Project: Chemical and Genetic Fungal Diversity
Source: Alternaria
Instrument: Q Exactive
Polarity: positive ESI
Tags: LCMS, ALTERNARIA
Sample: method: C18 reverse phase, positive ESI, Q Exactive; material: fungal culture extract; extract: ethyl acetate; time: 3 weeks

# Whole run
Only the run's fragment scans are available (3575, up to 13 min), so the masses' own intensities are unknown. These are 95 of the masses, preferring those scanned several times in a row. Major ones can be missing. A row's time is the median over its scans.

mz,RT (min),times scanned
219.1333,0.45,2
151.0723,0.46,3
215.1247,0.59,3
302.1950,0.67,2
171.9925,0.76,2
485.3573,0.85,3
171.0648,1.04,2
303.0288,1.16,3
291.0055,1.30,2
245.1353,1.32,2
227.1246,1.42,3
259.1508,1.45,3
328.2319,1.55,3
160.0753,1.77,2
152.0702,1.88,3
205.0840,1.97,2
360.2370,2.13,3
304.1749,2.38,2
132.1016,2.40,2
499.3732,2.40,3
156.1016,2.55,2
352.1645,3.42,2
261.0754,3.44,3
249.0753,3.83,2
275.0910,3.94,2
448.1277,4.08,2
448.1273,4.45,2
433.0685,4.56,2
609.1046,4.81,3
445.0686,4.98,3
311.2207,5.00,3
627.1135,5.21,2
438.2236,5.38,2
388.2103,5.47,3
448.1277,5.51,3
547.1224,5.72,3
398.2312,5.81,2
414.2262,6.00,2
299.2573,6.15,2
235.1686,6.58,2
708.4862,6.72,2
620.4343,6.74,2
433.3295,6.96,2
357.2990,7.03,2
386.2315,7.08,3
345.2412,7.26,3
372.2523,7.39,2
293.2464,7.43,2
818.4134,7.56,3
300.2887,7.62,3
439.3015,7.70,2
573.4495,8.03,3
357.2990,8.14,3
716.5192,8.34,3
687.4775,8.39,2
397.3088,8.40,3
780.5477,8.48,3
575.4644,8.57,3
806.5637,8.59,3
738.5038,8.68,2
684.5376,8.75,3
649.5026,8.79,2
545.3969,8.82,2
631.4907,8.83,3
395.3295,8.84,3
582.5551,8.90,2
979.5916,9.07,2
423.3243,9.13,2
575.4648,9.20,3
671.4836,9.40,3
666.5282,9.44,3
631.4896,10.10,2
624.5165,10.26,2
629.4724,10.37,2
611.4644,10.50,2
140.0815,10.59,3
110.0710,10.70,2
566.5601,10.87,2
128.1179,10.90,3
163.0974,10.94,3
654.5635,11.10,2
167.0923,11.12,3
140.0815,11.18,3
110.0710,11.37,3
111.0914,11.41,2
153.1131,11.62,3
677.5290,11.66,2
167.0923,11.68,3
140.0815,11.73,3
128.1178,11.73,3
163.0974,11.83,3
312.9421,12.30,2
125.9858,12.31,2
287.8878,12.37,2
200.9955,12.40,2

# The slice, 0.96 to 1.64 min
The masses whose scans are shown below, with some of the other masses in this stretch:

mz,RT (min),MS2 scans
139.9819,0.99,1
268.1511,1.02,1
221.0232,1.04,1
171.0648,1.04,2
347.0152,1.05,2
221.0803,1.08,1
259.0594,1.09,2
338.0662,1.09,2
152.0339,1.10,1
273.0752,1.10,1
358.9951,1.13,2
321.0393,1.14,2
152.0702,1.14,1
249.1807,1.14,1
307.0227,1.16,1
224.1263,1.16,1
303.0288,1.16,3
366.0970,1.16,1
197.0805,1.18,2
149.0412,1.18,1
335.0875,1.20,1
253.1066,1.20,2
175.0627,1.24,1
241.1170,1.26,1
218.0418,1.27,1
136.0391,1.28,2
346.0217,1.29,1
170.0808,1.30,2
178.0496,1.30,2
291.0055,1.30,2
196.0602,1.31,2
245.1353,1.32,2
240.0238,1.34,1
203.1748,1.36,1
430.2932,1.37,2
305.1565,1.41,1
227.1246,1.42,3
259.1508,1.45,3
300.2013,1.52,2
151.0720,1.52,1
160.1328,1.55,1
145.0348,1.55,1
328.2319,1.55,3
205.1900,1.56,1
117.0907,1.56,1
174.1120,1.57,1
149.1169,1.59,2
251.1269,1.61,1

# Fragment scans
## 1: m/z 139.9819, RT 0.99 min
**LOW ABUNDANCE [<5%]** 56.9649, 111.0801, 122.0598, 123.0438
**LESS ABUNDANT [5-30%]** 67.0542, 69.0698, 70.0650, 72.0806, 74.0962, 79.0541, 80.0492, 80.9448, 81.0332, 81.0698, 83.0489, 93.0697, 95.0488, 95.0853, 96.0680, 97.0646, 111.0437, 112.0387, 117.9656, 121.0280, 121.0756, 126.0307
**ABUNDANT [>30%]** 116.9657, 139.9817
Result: Not annotated.

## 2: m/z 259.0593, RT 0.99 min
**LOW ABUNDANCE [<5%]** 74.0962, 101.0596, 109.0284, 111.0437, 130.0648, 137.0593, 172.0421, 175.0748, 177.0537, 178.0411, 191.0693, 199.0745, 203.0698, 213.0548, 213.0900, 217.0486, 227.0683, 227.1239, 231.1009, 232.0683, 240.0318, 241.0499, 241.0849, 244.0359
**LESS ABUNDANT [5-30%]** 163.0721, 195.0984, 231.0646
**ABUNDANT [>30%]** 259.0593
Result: The ion is C14H11O5+. This scan alone may not settle the call.

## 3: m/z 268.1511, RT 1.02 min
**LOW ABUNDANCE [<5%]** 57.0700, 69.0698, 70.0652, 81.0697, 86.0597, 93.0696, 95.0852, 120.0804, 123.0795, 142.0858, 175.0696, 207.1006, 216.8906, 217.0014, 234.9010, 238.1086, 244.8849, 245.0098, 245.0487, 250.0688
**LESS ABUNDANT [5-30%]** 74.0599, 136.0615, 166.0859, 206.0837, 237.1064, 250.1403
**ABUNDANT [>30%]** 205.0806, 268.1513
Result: The ion is C12H23NNaO4+. Another ion of the same compound would help confirm this.

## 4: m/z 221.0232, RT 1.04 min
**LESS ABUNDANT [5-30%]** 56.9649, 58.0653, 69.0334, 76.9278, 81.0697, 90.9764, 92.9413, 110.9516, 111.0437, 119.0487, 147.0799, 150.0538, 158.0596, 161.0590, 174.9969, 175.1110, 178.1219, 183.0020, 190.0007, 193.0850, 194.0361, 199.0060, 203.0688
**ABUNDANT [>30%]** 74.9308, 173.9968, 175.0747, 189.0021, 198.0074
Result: Reads as calcium adduct ion (CaC5H12N3O2Cl+). Confidence 0.56.

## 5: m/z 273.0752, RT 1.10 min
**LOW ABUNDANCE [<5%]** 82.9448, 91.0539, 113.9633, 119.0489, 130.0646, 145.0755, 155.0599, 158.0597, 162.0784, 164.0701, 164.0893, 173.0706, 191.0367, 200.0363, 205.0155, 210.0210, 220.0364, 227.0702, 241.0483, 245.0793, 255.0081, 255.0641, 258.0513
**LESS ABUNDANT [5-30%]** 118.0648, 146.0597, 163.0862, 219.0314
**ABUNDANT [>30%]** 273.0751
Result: Reads as calcium adduct ion (CaC9H17N2O5+). Confidence 0.50.

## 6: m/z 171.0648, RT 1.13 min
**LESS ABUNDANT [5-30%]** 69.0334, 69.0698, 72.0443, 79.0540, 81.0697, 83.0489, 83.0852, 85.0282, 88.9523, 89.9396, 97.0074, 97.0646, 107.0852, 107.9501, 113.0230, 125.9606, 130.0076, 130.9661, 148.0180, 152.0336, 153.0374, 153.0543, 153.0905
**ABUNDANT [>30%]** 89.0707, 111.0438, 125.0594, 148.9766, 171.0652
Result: Likely formula C8H10O4 ([M+H]+, ion C8H11O4+).

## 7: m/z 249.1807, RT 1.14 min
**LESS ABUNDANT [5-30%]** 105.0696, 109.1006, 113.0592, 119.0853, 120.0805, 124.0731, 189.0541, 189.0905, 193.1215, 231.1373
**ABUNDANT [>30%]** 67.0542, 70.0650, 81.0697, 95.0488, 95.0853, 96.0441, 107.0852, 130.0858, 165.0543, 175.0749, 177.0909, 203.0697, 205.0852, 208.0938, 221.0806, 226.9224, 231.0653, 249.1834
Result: Small ions: 130.0858 C6H12NO2+, 113.0592 C6H9O2+, 109.1006 C8H13+, 95.0853 C7H11+, 81.0697 C6H9+, 70.0650 C4H8N+, 67.0542 C5H7+. Often a marker: 70.0650 (proline immonium); isomers are possible.

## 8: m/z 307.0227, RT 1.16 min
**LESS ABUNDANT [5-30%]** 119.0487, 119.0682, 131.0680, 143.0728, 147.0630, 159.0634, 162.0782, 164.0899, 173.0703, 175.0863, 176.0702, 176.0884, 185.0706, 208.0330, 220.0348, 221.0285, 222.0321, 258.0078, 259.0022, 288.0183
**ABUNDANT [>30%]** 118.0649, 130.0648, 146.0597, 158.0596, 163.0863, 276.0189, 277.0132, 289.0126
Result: Likely metal adduct ion. Confidence 0.56.

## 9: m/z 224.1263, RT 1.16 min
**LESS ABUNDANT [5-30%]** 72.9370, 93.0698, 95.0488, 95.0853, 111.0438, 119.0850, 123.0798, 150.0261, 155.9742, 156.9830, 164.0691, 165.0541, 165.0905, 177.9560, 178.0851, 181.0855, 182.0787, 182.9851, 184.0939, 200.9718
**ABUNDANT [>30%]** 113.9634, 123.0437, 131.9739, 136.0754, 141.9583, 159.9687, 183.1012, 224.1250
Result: Precursor loses C3H6 to 182.0787, C2H6O to 178.0851, C3H9N to 165.0541. Small ions: 136.0754 C8H10NO+, 123.0798 C8H11O+, 123.0437 C7H7O2+, 119.0850 C9H11+, 111.0438 C6H7O2+, 95.0853 C7H11+, 95.0488 C6H7O+, 93.0698 C7H9+. Often a marker: 136.0754 (tyrosine immonium); isomers are possible.

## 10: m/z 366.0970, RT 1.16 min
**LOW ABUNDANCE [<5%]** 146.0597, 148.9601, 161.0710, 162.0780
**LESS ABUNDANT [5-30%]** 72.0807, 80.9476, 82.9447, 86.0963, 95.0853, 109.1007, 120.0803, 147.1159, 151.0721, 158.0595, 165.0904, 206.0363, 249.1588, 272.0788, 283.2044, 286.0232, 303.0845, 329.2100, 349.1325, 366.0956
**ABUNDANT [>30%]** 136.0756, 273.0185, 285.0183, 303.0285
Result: Formula candidates: C14H22Cl2N3O4+ 0.13. Small ions: 136.0756 C8H10NO+, 120.0803 C8H10N+, 109.1007 C8H13+, 95.0853 C7H11+, 86.0963 C5H12N+, 72.0807 C4H10N+. Often a marker: 136.0756 (tyrosine immonium); isomers are possible.

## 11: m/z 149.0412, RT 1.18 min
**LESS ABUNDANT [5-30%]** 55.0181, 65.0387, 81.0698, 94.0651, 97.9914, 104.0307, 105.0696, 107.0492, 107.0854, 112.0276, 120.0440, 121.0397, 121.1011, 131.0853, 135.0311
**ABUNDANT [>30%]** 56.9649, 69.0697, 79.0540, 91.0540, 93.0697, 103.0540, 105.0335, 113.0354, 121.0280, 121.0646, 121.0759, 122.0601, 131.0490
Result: Small ions: 103.0540 C8H7+, 91.0540 C7H7+, 65.0387 C5H5+. Often a marker: 91.0540 (benzyl or tropylium); isomers are possible.

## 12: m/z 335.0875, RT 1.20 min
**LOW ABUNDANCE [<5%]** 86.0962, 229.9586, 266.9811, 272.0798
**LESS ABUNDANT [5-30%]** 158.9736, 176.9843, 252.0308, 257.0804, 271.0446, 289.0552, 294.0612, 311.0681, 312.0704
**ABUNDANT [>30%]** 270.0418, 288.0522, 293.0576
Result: Reads as calcium adduct ion (CaC11H21NO8+). Confidence 0.54.

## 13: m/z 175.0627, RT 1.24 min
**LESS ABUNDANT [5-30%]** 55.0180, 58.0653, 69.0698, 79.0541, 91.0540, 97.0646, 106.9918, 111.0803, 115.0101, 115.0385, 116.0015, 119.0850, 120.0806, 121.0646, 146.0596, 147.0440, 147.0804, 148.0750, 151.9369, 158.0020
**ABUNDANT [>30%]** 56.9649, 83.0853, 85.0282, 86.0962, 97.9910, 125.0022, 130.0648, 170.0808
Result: Small ions: 130.0648 C9H8N+, 121.0646 C8H9O+, 111.0803 C7H11O+, 97.0646 C6H9O+, 86.0962 C5H12N+, 83.0853 C6H11+, 79.0541 C6H7+, 69.0698 C5H9+, 58.0653 C3H8N+, 55.0180 C3H3O+. Often a marker: 130.0648 (indole methylene), 86.0962 (leucine or isoleucine immonium); isomers are possible.

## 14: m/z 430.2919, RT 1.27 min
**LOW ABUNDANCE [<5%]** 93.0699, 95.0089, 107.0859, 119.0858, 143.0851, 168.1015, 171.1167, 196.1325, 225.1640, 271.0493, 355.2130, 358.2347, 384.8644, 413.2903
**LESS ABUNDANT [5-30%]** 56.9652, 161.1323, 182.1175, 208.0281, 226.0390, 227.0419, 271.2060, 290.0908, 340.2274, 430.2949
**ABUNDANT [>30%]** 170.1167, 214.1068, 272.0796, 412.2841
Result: Tentatively CCC(C)c1c(O)c(C(=O)C2C3C(C)CC(C)CC3C=CC2C2(C)OC2C)c(O)n1C or a related isomer (C26H39NO4, [M+H]+). Confidence 0.66.
Candidates for C26H39NO4 [M+H]+, with the chance of each:
  CCC(C)c1c(O)c(C(=O)C2C3C(C)CC(C)CC3C=CC2C2(C)OC2C)c(O)n1C (36%)
  C=C(C(C)O)C1C=CC2CC(C)CC(C)C2C1C(O)=C1C(=O)C(C(C)CC)N(C)C1=O (8%)
  CC1=CC2CC(C)CC(C)C2C(C(=O)C2=C(O)C(C(C)C)N(C)C2=O)C1C1(C)OC1C (4%)
  not listed (52%)
Peak formulas, by exact mass:
  m/z 430.2949 C26H40NO4+ (precursor)
  m/z 412.2841 C26H38NO3+ (H2O lost)
  m/z 225.1640 C17H21+
  m/z 214.1068 C10H16NO4+
  m/z 196.1325 C11H18NO2+
  m/z 182.1175 C10H16NO2+
  m/z 171.1167 C13H15+
  m/z 170.1167 C9H16NO2+
  m/z 168.1015 C9H14NO2+
  m/z 161.1323 C12H17+
  m/z 119.0858 C9H11+
  m/z 93.0699 C7H9+

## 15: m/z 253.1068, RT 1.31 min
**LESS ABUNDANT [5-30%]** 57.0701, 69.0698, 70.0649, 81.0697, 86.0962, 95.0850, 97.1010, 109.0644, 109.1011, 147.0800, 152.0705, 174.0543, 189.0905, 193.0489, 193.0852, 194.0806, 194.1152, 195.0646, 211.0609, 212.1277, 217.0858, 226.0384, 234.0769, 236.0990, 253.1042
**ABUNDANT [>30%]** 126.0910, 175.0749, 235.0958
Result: Precursor loses H2O to 235.0958, C3H6 to 211.0609, C2H4O2 to 193.0852, CH2O2 + H2O to 189.0905. Small ions: 109.1011 C8H13+, 109.0644 C7H9O+, 97.1010 C7H13+, 95.0850 C7H11+, 86.0962 C5H12N+, 81.0697 C6H9+, 70.0649 C4H8N+, 69.0698 C5H9+, 57.0701 C4H9+.

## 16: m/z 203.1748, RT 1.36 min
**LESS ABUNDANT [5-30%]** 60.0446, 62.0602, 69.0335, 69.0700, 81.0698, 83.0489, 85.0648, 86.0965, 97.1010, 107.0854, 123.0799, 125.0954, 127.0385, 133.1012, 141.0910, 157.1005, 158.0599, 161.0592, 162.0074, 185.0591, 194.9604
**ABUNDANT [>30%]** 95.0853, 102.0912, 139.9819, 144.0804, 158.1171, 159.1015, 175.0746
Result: Best ion formula, uncertain: C10H23N2O2+. Another ion of the same compound would help confirm this.

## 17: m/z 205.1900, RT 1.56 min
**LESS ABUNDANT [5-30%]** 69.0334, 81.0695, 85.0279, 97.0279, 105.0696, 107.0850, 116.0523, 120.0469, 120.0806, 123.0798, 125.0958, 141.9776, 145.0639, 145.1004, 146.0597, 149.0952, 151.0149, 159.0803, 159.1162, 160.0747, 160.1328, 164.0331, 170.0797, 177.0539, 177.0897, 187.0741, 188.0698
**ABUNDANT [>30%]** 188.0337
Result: Best ion formula, uncertain: C10H25N2O2+. The call may need more than this one scan. Some main peaks are unassigned, so the spectrum may be mixed.

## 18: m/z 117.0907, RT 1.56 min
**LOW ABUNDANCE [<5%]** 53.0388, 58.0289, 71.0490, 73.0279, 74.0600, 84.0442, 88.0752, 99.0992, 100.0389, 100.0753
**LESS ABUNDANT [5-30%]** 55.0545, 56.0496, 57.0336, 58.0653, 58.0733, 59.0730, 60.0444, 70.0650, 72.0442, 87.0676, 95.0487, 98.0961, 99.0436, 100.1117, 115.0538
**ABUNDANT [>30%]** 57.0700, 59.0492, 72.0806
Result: Possibly a dimer of the ion at 59.0492. Precursor loses C2H4O2 to 57.0700. Small ions: 72.0806 C4H10N+, 72.0442 C3H6NO+, 70.0650 C4H8N+, 60.0444 C2H6NO+, 59.0492 C3H7O+, 58.0653 C3H8N+, 57.0700 C4H9+, 57.0336 C3H5O+, 56.0496 C3H6N+, 55.0545 C4H7+. Often a marker: 70.0650 (proline immonium); isomers are possible.

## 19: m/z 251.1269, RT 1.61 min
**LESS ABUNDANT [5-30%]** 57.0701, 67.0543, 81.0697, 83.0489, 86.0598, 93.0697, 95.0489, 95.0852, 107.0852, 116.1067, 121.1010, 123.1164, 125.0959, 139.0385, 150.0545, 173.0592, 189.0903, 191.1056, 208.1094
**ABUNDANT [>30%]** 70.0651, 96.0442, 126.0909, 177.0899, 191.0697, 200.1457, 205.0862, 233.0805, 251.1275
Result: Precursor loses C2H6O to 205.0862, C2H4O2 to 191.1056. Small ions: 139.0385 C7H7O3+, 126.0909 C7H12NO+, 125.0959 C8H13O+, 123.1164 C9H15+, 116.1067 C6H14NO+, 107.0852 C8H11+, 95.0852 C7H11+, 95.0489 C6H7O+, 93.0697 C7H9+, 86.0598 C4H8NO+, 83.0489 C5H7O+, 81.0697 C6H9+, 70.0651 C4H8N+, 67.0543 C5H7+, 57.0701 C4H9+. Often a marker: 70.0651 (proline immonium); isomers are possible.

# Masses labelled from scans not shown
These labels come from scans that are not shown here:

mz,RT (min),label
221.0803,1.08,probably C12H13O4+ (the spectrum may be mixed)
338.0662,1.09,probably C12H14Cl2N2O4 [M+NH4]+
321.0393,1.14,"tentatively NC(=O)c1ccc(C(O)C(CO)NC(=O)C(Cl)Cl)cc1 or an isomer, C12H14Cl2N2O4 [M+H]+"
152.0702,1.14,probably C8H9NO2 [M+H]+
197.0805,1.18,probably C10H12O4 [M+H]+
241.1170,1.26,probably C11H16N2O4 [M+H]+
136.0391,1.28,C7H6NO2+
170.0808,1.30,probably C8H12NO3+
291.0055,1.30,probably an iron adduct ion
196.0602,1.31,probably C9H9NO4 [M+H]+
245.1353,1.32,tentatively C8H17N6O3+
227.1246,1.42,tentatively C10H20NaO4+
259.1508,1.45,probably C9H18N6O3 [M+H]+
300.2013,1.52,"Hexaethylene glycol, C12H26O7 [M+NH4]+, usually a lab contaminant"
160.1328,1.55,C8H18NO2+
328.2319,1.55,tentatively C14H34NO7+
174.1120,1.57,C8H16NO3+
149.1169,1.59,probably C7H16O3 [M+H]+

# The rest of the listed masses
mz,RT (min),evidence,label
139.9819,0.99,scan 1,unknown
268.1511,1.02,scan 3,probably C12H23NNaO4+
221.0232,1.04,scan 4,probably a calcium adduct ion
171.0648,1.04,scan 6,probably C8H10O4 [M+H]+
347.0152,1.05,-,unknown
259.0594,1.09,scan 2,probably C14H11O5+
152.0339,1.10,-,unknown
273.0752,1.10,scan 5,probably a calcium adduct ion
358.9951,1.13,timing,probably [M+K]+ of the molecule that gives 321.0393 (tentatively NC(=O)c1ccc(C(O)C(CO)NC(=O)C(Cl)Cl)cc1 or an isomer)
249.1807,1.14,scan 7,unknown
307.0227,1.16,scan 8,probably a metal adduct ion
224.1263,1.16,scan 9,unknown
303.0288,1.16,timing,probably [M+H-H2O]+ of the molecule that gives 321.0393 (tentatively NC(=O)c1ccc(C(O)C(CO)NC(=O)C(Cl)Cl)cc1 or an isomer)
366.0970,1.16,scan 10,unknown
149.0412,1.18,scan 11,unknown
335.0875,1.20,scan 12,probably a calcium adduct ion
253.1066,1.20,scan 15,unknown
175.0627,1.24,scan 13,unknown
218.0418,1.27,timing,probably [M+Na]+ of the molecule that gives 196.0602 (C9H9NO4)
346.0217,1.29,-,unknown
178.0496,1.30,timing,probably [M+H-H2O]+ of the molecule that gives 196.0602 (C9H9NO4)
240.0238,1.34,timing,probably [M+2Na-H]+ of the molecule that gives 196.0602 (C9H9NO4)
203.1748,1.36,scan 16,tentatively C10H23N2O2+
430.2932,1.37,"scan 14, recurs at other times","tentatively CCC(C)c1c(O)c(C(=O)C2C3C(C)CC(C)CC3C=CC2C2(C)OC2C)c(O)n1C or an isomer, C26H39NO4 [M+H]+ (perhaps background, or a peak's tail)"
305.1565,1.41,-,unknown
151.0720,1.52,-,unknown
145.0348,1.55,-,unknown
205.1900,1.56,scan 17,tentatively C10H25N2O2+ (the spectrum may be mixed)
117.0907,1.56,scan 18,unknown
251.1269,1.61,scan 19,unknown

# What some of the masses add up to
- At 1.14 min, 3 masses probably come from one molecule, tentatively NC(=O)c1ccc(C(O)C(CO)NC(=O)C(Cl)Cl)cc1 or an isomer (C12H14Cl2N2O4): 321.0393 [M+H]+, 358.9951 [M+K]+ and 303.0288 [M+H-H2O]+.
- At 1.31 min, 4 masses probably come from one molecule, C9H9NO4: 196.0602 [M+H]+, 218.0418 [M+Na]+, 178.0496 [M+H-H2O]+ and 240.0238 [M+2Na-H]+.